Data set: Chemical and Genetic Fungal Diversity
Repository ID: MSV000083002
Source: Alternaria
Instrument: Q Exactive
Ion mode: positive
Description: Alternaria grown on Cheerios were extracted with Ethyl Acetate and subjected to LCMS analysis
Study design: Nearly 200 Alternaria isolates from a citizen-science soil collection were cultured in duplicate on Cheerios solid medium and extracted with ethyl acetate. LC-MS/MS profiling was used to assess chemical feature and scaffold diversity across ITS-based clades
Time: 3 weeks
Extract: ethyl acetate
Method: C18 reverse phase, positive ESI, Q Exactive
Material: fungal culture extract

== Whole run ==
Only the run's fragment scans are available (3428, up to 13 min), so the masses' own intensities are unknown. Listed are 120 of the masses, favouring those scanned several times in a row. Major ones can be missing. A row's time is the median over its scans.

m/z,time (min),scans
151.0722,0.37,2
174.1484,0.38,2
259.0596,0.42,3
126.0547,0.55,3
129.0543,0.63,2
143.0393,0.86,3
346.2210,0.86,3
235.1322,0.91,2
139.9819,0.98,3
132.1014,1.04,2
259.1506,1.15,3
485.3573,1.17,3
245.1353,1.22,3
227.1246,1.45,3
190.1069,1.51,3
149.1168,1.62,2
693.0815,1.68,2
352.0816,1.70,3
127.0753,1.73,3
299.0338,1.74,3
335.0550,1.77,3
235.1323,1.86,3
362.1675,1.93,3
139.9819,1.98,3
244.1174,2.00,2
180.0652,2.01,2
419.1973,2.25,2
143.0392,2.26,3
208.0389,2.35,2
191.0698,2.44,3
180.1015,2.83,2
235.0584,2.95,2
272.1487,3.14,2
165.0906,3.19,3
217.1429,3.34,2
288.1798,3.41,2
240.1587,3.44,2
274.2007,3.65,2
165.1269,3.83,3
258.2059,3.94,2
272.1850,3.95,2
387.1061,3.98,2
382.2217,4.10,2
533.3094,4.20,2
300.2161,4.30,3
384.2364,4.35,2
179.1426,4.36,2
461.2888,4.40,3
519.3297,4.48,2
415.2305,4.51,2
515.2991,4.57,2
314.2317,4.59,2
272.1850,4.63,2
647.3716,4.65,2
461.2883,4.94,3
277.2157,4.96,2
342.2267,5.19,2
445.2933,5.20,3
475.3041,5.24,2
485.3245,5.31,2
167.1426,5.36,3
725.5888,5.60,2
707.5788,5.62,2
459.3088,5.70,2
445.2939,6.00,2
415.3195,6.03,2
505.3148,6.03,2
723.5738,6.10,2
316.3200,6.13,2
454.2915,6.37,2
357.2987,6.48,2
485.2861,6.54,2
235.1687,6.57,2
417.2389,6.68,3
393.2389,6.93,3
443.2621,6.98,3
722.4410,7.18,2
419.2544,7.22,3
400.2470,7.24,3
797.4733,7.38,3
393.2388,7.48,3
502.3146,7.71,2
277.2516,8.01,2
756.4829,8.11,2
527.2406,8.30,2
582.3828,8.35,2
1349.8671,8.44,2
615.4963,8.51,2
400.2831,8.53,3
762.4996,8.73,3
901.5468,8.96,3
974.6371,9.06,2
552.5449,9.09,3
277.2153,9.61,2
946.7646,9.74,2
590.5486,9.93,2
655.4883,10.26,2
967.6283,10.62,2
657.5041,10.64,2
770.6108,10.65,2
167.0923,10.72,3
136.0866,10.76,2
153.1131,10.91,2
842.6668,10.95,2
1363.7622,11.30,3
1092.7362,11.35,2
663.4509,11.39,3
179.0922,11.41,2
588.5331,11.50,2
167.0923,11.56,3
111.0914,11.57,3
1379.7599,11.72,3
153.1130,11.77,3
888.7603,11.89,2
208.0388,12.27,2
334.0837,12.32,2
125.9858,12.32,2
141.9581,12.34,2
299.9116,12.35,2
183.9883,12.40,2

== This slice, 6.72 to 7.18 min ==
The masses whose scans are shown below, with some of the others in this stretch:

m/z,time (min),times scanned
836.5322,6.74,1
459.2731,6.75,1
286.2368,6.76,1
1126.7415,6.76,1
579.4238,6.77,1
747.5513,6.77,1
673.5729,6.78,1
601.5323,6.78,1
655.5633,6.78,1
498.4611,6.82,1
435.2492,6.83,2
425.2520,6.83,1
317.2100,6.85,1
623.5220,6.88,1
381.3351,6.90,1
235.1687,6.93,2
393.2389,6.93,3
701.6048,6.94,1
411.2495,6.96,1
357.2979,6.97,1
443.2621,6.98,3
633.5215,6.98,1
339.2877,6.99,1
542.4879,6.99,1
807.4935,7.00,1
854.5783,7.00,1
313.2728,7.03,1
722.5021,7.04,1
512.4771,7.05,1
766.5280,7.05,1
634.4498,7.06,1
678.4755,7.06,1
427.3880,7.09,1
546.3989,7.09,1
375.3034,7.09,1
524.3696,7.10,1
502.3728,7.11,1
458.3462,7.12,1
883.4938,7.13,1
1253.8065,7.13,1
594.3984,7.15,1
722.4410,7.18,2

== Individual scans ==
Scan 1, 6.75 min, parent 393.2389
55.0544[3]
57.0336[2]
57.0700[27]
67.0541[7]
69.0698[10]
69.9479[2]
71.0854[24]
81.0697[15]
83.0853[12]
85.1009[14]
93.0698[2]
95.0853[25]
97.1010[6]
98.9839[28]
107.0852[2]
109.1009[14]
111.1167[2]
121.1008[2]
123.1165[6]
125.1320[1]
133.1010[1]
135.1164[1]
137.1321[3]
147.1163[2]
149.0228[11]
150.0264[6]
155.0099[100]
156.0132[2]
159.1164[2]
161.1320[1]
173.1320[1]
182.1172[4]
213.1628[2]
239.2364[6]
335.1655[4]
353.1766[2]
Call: Composition C19H38O6P+; not identified further.
Peaks: m/z 57.0700 C4H9+ | m/z 67.0541 C5H7+ | m/z 69.0698 C5H9+ | m/z 71.0854 C5H11+ | m/z 81.0697 C6H9+ | m/z 83.0853 C6H11+ | m/z 85.1009 C6H13+ | m/z 95.0853 C7H11+ | m/z 97.1010 C7H13+ | m/z 98.9839 H4O4P+ | m/z 109.1009 C8H13+ | m/z 149.0228 C8H5O3+ | m/z 155.0099 C3H8O5P+ | m/z 239.2364 C16H31O+

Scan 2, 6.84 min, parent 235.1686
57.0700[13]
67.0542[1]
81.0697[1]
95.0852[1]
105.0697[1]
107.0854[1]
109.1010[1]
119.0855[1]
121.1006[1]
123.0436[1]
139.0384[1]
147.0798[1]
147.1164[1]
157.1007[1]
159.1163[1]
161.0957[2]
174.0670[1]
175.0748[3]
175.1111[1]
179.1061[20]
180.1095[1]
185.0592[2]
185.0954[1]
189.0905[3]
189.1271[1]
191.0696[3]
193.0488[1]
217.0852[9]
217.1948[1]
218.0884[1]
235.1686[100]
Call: C15H23O2+; most likely C15H22O2 as [M+H]+. No structure assigned.
Candidates for C15H22O2 [M+H]+, with the chance of each: 3,5-Ditert-butyl-4-hydroxybenzaldehyde, CC(C)(C)c1cc(C=O)cc(C(C)(C)C)c1O, p=39% | 3,5-Di-tert-butylsalicylaldehyde, CC(C)(C)c1cc(C=O)c(O)c(C(C)(C)C)c1, p=19% | 3,5-Di-tert-butylbenzoic acid, CC(C)(C)c1cc(C(=O)O)cc(C(C)(C)C)c1, p=4% | not listed, p=38%
Peaks: m/z 57.0700 C4H9+ | m/z 81.0697 C6H9+ | m/z 95.0852 C7H11+ | m/z 109.1010 C8H13+ | m/z 123.0436 C7H7O2+ | m/z 147.1164 C11H15+ loss of C4H8O2 | m/z 159.1163 C12H15+ loss of C3H8O2 | m/z 161.0957 C11H13O+ loss of C4H10O | m/z 175.1111 C12H15O+ loss of C3H8O | m/z 179.1061 C11H15O2+ loss of C4H8 | m/z 189.1271 C13H17O+ loss of C2H6O | m/z 235.1686 C15H23O2+ precursor

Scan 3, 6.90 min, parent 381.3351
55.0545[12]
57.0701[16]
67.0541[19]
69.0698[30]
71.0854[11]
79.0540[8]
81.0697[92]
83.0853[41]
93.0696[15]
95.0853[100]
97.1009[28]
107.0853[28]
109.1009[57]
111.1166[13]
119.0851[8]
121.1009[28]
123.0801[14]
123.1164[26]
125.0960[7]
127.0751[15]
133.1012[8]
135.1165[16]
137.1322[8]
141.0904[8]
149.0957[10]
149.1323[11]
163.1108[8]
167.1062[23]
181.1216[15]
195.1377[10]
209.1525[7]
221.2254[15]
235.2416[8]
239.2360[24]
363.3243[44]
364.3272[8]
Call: A weak lead: FA 24:2;O, C24H44O3, [M+H]+.
Peaks: m/z 55.0545 C4H7+ | m/z 57.0701 C4H9+ | m/z 67.0541 C5H7+ | m/z 69.0698 C5H9+ | m/z 71.0854 C5H11+ | m/z 79.0540 C6H7+ | m/z 81.0697 C6H9+ | m/z 83.0853 C6H11+ | m/z 93.0696 C7H9+ | m/z 95.0853 C7H11+ | m/z 97.1009 C7H13+ | m/z 107.0853 C8H11+ | m/z 109.1009 C8H13+ | m/z 111.1166 C8H15+ | m/z 119.0851 C9H11+ | m/z 123.0801 C8H11O+ | m/z 125.0960 C8H13O+ | m/z 127.0751 C7H11O2+ | m/z 133.1012 C10H13+ | m/z 135.1165 C10H15+ | m/z 137.1322 C10H17+ | m/z 141.0904 C8H13O2+ | m/z 149.0957 C10H13O+ | m/z 149.1323 C11H17+ | m/z 163.1108 C11H15O+ | m/z 167.1062 C10H15O2+ | m/z 181.1216 C11H17O2+ | m/z 195.1377 C12H19O2+ | m/z 209.1525 C13H21O2+ | m/z 221.2254 C16H29+ | m/z 235.2416 C17H31+ | m/z 239.2360 C16H31O+ | m/z 363.3243 C24H43O2+ loss of H2O

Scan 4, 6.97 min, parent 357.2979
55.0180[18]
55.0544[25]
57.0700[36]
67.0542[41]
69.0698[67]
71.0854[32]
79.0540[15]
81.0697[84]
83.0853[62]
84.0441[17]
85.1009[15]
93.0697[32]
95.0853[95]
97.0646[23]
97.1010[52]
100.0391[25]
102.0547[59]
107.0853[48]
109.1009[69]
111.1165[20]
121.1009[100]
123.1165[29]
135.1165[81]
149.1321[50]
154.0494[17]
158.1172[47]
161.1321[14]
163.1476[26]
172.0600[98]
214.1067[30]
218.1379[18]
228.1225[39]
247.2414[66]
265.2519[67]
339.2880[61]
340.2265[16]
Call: Lipid MG 18:1 (C21H40O4, [M+H]+); chains and positions are not fixed.
Peaks: m/z 55.0180 C3H3O+ | m/z 55.0544 C4H7+ | m/z 57.0700 C4H9+ | m/z 67.0542 C5H7+ | m/z 69.0698 C5H9+ | m/z 71.0854 C5H11+ | m/z 79.0540 C6H7+ | m/z 81.0697 C6H9+ | m/z 83.0853 C6H11+ | m/z 85.1009 C6H13+ | m/z 93.0697 C7H9+ | m/z 95.0853 C7H11+ | m/z 97.0646 C6H9O+ | m/z 97.1010 C7H13+ | m/z 107.0853 C8H11+ | m/z 109.1009 C8H13+ | m/z 111.1165 C8H15+ | m/z 135.1165 C10H15+ | m/z 149.1321 C11H17+ | m/z 161.1321 C12H17+ | m/z 163.1476 C12H19+ | m/z 247.2414 C18H31+ | m/z 265.2519 C18H33O+ loss of C3H8O3 | m/z 339.2880 C21H39O3+ loss of H2O

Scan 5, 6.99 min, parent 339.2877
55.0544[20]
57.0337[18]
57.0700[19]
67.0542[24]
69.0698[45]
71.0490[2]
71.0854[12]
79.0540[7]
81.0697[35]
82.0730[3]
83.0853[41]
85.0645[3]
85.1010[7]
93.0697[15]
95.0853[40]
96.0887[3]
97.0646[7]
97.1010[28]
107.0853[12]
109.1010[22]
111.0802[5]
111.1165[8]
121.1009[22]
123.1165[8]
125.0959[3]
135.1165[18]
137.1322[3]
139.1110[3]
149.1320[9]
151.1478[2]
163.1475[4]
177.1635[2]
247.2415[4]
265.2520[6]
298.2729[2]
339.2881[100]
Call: Elutes with scan 4, and the two masses fit one molecule, C21H40O4, as [M+H]+ there and [M+H-H2O]+ here. So this ion is probably C21H39O3+.
Peaks: m/z 55.0544 C4H7+ | m/z 57.0337 C3H5O+ | m/z 57.0700 C4H9+ | m/z 67.0542 C5H7+ | m/z 69.0698 C5H9+ | m/z 71.0490 C4H7O+ | m/z 71.0854 C5H11+ | m/z 79.0540 C6H7+ | m/z 81.0697 C6H9+ | m/z 83.0853 C6H11+ | m/z 85.0645 C5H9O+ | m/z 85.1010 C6H13+ | m/z 93.0697 C7H9+ | m/z 95.0853 C7H11+ | m/z 97.0646 C6H9O+ | m/z 97.1010 C7H13+ | m/z 107.0853 C8H11+ | m/z 109.1010 C8H13+ | m/z 111.0802 C7H11O+ | m/z 111.1165 C8H15+ | m/z 125.0959 C8H13O+ | m/z 135.1165 C10H15+ | m/z 137.1322 C10H17+ | m/z 139.1110 C9H15O+ | m/z 149.1320 C11H17+ | m/z 151.1478 C11H19+ | m/z 163.1475 C12H19+ | m/z 177.1635 C13H21+ | m/z 247.2415 C18H31+ loss of C3H8O3 | m/z 265.2520 C18H33O+ loss of C3H6O2 | m/z 339.2881 C21H39O3+ precursor

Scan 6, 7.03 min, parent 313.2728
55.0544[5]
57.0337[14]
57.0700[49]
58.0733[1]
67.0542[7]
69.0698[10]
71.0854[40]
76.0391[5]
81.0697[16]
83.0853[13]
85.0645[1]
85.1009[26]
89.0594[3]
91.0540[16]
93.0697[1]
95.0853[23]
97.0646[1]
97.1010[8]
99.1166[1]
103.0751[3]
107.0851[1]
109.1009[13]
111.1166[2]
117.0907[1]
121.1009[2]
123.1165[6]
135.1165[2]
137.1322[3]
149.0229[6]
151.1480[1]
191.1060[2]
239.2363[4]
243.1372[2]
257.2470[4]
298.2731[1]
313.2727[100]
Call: Composition C19H37O3+; not identified further.
Peaks: m/z 55.0544 C4H7+ | m/z 57.0337 C3H5O+ | m/z 57.0700 C4H9+ | m/z 67.0542 C5H7+ | m/z 69.0698 C5H9+ | m/z 71.0854 C5H11+ | m/z 81.0697 C6H9+ | m/z 83.0853 C6H11+ | m/z 85.1009 C6H13+ | m/z 91.0540 C7H7+ | m/z 95.0853 C7H11+ | m/z 97.1010 C7H13+ | m/z 103.0751 C5H11O2+ | m/z 109.1009 C8H13+ | m/z 137.1322 C10H17+ | m/z 239.2363 C16H31O+ loss of C3H6O2 | m/z 257.2470 C16H33O2+ loss of C3H4O | m/z 313.2727 C19H37O3+ precursor

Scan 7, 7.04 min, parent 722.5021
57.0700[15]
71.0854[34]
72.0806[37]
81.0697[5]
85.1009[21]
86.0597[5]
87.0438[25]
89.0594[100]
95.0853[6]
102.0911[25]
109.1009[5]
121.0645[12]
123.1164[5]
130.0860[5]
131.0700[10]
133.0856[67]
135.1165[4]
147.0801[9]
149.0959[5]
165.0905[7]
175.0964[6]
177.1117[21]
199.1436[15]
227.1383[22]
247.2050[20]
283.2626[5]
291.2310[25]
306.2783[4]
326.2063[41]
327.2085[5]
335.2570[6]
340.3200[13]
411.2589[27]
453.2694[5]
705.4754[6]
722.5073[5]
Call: Composition C37H72NO12+; not identified further.
Peaks: m/z 57.0700 C4H9+ | m/z 71.0854 C5H11+ | m/z 81.0697 C6H9+ | m/z 85.1009 C6H13+ | m/z 87.0438 C4H7O2+ | m/z 89.0594 C4H9O2+ | m/z 95.0853 C7H11+ | m/z 109.1009 C8H13+ | m/z 121.0645 C8H9O+ | m/z 131.0700 C6H11O3+ | m/z 133.0856 C6H13O3+ | m/z 135.1165 C10H15+ | m/z 147.0801 C10H11O+ | m/z 149.0959 C10H13O+ | m/z 165.0905 C10H13O2+ | m/z 175.0964 C8H15O4+ | m/z 177.1117 C8H17O4+ | m/z 247.2050 C17H27O+ | m/z 283.2626 C18H35O2+ | m/z 291.2310 C19H31O2+ | m/z 335.2570 C21H35O3+ | m/z 340.3200 C21H42NO2+ | m/z 411.2589 C19H39O9+ | m/z 453.2694 C21H41O10+ | m/z 705.4754 C37H69O12+ loss of NH3 | m/z 722.5073 C37H72NO12+ precursor

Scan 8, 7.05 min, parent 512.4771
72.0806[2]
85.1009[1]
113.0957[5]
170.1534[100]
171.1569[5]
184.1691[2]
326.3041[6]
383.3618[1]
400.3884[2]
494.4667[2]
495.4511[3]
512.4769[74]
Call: Best ion formula, uncertain: C30H62N3O3+.
Peaks: m/z 113.0957 C7H13O+ | m/z 170.1534 C10H20NO+ | m/z 326.3041 C20H40NO2+ | m/z 512.4769 C30H62N3O3+ precursor

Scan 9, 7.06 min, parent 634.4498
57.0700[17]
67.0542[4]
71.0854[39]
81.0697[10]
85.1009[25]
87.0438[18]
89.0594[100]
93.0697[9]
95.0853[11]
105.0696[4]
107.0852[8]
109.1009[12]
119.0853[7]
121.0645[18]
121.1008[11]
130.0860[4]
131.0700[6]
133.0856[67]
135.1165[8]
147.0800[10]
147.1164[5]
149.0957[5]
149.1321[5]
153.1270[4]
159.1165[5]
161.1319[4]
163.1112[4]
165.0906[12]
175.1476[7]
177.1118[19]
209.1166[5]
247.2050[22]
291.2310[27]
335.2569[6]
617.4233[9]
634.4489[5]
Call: Nonoxynol-9, C33H60O10, [M+NH4]+, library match (level 2). SMILES CCCCCCCCCc1ccc(OCCOCCOCCOCCOCCOCCOCCOCCOCCO)cc1 Regioisomers cannot be ruled out by MS2.
Peaks: m/z 57.0700 C4H9+ (piece *CCCC) | m/z 71.0854 C5H11+ (piece *CCCCC) | m/z 85.1009 C6H13+ (piece *CCCCCC) | m/z 87.0438 C4H7O2+ | m/z 89.0594 C4H9O2+ (piece *CCOCCO) | m/z 93.0697 C7H9+ | m/z 119.0853 C9H11+ | m/z 121.0645 C8H9O+ | m/z 131.0700 C6H11O3+ | m/z 133.0856 C6H13O3+ (piece *CCOCCOCCO) | m/z 147.0800 C10H11O+ | m/z 149.0957 C10H13O+ | m/z 163.1112 C11H15O+ | m/z 165.0906 C10H13O2+ | m/z 177.1118 C8H17O4+ (piece *CCOCCOCCOCCO) | m/z 209.1166 C12H17O3+ | m/z 247.2050 C17H27O+ (piece *CCOc1ccc(CCCCCCCCC)cc1) | m/z 291.2310 C19H31O2+ (piece *CCOCCOc1ccc(CCCCCCCCC)cc1) | m/z 335.2569 C21H35O3+ (piece *CCOCCOCCOc1ccc(CCCCCCCCC)cc1) | m/z 617.4233 C33H61O10+ loss of NH3 | m/z 634.4489 C33H64NO10+ precursor

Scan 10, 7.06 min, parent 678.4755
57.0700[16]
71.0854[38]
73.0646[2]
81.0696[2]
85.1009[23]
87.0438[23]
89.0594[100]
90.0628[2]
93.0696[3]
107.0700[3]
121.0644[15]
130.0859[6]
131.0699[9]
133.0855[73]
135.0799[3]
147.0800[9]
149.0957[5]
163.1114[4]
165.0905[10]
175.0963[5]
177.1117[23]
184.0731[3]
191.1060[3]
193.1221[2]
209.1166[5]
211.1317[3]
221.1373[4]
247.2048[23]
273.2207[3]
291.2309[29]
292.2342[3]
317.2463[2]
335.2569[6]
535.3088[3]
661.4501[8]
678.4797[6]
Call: Composition C35H68NO11+; not identified further.
Peaks: m/z 57.0700 C4H9+ | m/z 71.0854 C5H11+ | m/z 85.1009 C6H13+ | m/z 87.0438 C4H7O2+ | m/z 89.0594 C4H9O2+ | m/z 121.0644 C8H9O+ | m/z 131.0699 C6H11O3+ | m/z 133.0855 C6H13O3+ | m/z 147.0800 C10H11O+ | m/z 149.0957 C10H13O+ | m/z 165.0905 C10H13O2+ | m/z 175.0963 C8H15O4+ | m/z 177.1117 C8H17O4+ | m/z 209.1166 C12H17O3+ | m/z 247.2048 C17H27O+ | m/z 291.2309 C19H31O2+ | m/z 335.2569 C21H35O3+ | m/z 661.4501 C35H65O11+ loss of NH3 | m/z 678.4797 C35H68NO11+ precursor

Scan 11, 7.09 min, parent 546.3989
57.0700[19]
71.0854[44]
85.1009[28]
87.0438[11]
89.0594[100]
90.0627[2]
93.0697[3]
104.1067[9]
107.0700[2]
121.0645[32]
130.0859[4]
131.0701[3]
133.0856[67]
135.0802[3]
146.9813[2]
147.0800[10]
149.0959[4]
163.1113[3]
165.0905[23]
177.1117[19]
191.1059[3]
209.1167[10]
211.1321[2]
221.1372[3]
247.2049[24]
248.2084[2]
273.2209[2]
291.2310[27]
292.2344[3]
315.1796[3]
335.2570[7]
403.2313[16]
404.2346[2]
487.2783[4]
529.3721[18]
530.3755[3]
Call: Composition C29H56NO8+; not identified further.
Peaks: m/z 57.0700 C4H9+ | m/z 71.0854 C5H11+ | m/z 85.1009 C6H13+ | m/z 87.0438 C4H7O2+ | m/z 121.0645 C8H9O+ | m/z 147.0800 C10H11O+ | m/z 149.0959 C10H13O+ | m/z 165.0905 C10H13O2+ | m/z 209.1167 C12H17O3+ | m/z 247.2049 C17H27O+ | m/z 291.2310 C19H31O2+ | m/z 403.2313 C20H35O8+ | m/z 529.3721 C29H53O8+ loss of NH3

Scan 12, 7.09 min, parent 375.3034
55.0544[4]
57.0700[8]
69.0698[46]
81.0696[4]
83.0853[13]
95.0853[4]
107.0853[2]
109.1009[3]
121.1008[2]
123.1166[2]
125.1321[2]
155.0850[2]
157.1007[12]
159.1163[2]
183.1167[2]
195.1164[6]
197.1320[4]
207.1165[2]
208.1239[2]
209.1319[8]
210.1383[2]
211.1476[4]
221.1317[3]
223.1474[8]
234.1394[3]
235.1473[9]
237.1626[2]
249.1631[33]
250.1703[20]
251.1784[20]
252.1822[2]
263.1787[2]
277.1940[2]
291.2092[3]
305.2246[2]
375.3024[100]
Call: Composition C28H39+; not identified further.
Peaks: m/z 55.0544 C4H7+ | m/z 57.0700 C4H9+ | m/z 69.0698 C5H9+ | m/z 81.0696 C6H9+ | m/z 83.0853 C6H11+ | m/z 95.0853 C7H11+ | m/z 107.0853 C8H11+ | m/z 109.1009 C8H13+ | m/z 125.1321 C9H17+ | m/z 157.1007 C12H13+ | m/z 159.1163 C12H15+ | m/z 183.1167 C14H15+ | m/z 195.1164 C15H15+ | m/z 197.1320 C15H17+ | m/z 207.1165 C16H15+ | m/z 209.1319 C16H17+ | m/z 211.1476 C16H19+ | m/z 221.1317 C17H17+ | m/z 223.1474 C17H19+ | m/z 235.1473 C18H19+ | m/z 249.1631 C19H21+ | m/z 250.1703 C19H22+• | m/z 251.1784 C19H23+ | m/z 263.1787 C20H23+ | m/z 291.2092 C22H27+ loss of C6H12 | m/z 305.2246 C23H29+ loss of C5H10 | m/z 375.3024 C28H39+ precursor

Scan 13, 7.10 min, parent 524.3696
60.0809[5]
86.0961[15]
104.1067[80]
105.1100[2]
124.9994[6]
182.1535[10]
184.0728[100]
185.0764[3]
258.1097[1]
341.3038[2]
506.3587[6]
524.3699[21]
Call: Fragments are those of a lysophosphatidylcholine. Mass fits LPC 18:0, C26H54NO7P, as [M+H]+.
Peaks: m/z 60.0809 C3H10N+ | m/z 86.0961 C5H12N+ | m/z 104.1067 C5H14NO+ | m/z 124.9994 C2H6O4P+ | m/z 182.1535 C11H20NO+ | m/z 184.0728 C5H15NO4P+ | m/z 506.3587 C26H53NO6P+ loss of H2O | m/z 524.3699 C26H55NO7P+ precursor

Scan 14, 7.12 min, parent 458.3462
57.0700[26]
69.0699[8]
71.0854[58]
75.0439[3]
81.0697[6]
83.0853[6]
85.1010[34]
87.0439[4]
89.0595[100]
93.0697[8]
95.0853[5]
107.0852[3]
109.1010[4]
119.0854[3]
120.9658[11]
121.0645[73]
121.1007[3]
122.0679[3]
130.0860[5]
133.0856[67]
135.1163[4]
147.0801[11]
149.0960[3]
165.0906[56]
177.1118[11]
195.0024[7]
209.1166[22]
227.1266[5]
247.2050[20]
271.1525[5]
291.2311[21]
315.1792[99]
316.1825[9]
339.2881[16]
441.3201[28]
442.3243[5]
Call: Composition C25H48NO6+; not identified further.
Peaks: m/z 57.0700 C4H9+ | m/z 69.0699 C5H9+ | m/z 71.0854 C5H11+ | m/z 81.0697 C6H9+ | m/z 83.0853 C6H11+ | m/z 85.1010 C6H13+ | m/z 87.0439 C4H7O2+ | m/z 93.0697 C7H9+ | m/z 95.0853 C7H11+ | m/z 121.0645 C8H9O+ | m/z 147.0801 C10H11O+ | m/z 165.0906 C10H13O2+ | m/z 209.1166 C12H17O3+ | m/z 227.1266 C12H19O4+ | m/z 247.2050 C17H27O+ | m/z 271.1525 C14H23O5+ | m/z 315.1792 C16H27O6+ | m/z 339.2881 C21H39O3+ | m/z 441.3201 C25H45O6+ loss of NH3

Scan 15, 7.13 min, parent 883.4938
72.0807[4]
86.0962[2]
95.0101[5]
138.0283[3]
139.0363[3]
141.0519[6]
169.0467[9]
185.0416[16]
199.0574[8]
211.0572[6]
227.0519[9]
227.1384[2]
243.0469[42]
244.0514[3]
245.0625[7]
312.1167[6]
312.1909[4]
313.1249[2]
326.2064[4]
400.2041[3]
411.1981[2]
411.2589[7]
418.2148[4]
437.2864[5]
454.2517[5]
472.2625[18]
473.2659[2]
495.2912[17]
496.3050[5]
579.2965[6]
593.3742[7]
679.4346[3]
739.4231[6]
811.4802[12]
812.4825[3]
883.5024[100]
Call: Small ions: 86.0962 C5H12N+, 72.0807 C4H10N+. No formula scored well. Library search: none.

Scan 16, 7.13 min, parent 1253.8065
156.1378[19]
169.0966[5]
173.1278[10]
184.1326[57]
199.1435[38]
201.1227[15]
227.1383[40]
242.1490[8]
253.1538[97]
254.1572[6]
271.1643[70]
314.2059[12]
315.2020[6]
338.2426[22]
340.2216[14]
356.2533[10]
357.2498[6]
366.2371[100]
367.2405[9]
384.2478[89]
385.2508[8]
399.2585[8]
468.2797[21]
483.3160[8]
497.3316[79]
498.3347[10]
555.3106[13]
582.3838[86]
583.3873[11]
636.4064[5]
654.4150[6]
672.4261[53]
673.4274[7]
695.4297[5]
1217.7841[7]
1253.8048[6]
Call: Small ions: 173.1278 C8H17N2O2+, 156.1378 C9H18NO+. No formula scored well. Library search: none.

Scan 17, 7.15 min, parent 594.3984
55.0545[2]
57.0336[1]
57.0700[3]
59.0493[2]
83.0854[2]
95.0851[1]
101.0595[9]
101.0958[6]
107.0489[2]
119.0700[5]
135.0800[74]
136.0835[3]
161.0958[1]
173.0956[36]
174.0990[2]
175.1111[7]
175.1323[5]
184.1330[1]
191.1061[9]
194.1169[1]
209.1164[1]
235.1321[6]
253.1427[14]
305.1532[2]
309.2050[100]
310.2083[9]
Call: C33H56NO8+; most likely C33H52O8 as [M+NH4]+. No structure assigned. Class: Benzene and substituted derivatives.
Candidates for C33H52O8 [M+NH4]+, with the chance of each: CCCCOCCOCC(O)COc1ccc(C(C)(C)c2ccc(OCC(O)COCCOCCCC)cc2)cc1 (in silico), p=21% | not listed, p=79%
Peaks: m/z 101.0595 C5H9O2+ | m/z 101.0958 C6H13O+ | m/z 119.0700 C5H11O3+ | m/z 135.0800 C9H11O+ | m/z 173.0956 C12H13O+ | m/z 175.1111 C12H15O+ | m/z 175.1323 C9H19O3+ | m/z 191.1061 C12H15O2+ | m/z 235.1321 C14H19O3+ | m/z 253.1427 C14H21O4+ | m/z 309.2050 C18H29O4+

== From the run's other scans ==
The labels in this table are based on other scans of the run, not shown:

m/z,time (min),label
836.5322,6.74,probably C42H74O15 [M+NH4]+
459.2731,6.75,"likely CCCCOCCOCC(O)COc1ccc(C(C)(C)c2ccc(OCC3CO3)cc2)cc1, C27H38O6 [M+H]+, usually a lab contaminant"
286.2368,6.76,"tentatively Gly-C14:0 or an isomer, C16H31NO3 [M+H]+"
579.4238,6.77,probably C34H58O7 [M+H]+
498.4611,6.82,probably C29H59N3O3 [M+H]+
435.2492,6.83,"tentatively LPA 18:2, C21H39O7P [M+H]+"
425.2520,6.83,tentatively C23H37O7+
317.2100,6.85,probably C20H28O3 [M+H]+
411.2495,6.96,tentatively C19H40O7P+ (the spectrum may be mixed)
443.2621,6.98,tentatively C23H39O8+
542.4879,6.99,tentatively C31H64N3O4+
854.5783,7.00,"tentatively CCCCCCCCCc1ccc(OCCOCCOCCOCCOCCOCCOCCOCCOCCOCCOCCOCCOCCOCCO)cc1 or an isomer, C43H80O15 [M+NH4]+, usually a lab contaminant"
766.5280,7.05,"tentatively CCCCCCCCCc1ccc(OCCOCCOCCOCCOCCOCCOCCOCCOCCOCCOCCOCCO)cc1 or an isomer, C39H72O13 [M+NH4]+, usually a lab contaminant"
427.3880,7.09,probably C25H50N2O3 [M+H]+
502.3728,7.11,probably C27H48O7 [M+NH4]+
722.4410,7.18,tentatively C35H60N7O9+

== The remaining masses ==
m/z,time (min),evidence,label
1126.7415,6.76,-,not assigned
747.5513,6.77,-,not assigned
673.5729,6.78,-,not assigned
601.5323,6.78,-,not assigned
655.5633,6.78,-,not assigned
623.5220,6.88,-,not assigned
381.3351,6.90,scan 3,"tentatively FA 24:2;O, C24H44O3 [M+H]+"
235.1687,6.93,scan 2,probably C15H22O2 [M+H]+
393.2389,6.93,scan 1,C19H38O6P+
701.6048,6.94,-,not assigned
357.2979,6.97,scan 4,"MG 18:1, C21H40O4 [M+H]+"
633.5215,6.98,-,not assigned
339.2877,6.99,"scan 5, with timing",probably [M+H-H2O]+ of the molecule that gives 357.2979 (MG 18:1)
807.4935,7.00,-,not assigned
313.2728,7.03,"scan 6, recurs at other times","C19H37O3+ (perhaps background, or a peak's tail)"
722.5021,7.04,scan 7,C37H72NO12+
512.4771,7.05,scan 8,tentatively C30H62N3O3+
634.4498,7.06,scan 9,"putatively Nonoxynol-9, C33H60O10 [M+NH4]+, usually a lab contaminant"
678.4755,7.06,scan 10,C35H68NO11+
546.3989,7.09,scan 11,C29H56NO8+
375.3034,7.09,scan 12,C28H39+
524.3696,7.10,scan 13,"LPC 18:0, C26H54NO7P [M+H]+"
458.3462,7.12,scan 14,C25H48NO6+
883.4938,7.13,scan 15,not assigned
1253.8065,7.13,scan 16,not assigned
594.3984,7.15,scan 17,probably C33H52O8 [M+NH4]+

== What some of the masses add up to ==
- At 6.97 min, 2 masses probably come from one molecule, MG 18:1 (C21H40O4): 357.2979 [M+H]+ and 339.2877 [M+H-H2O]+.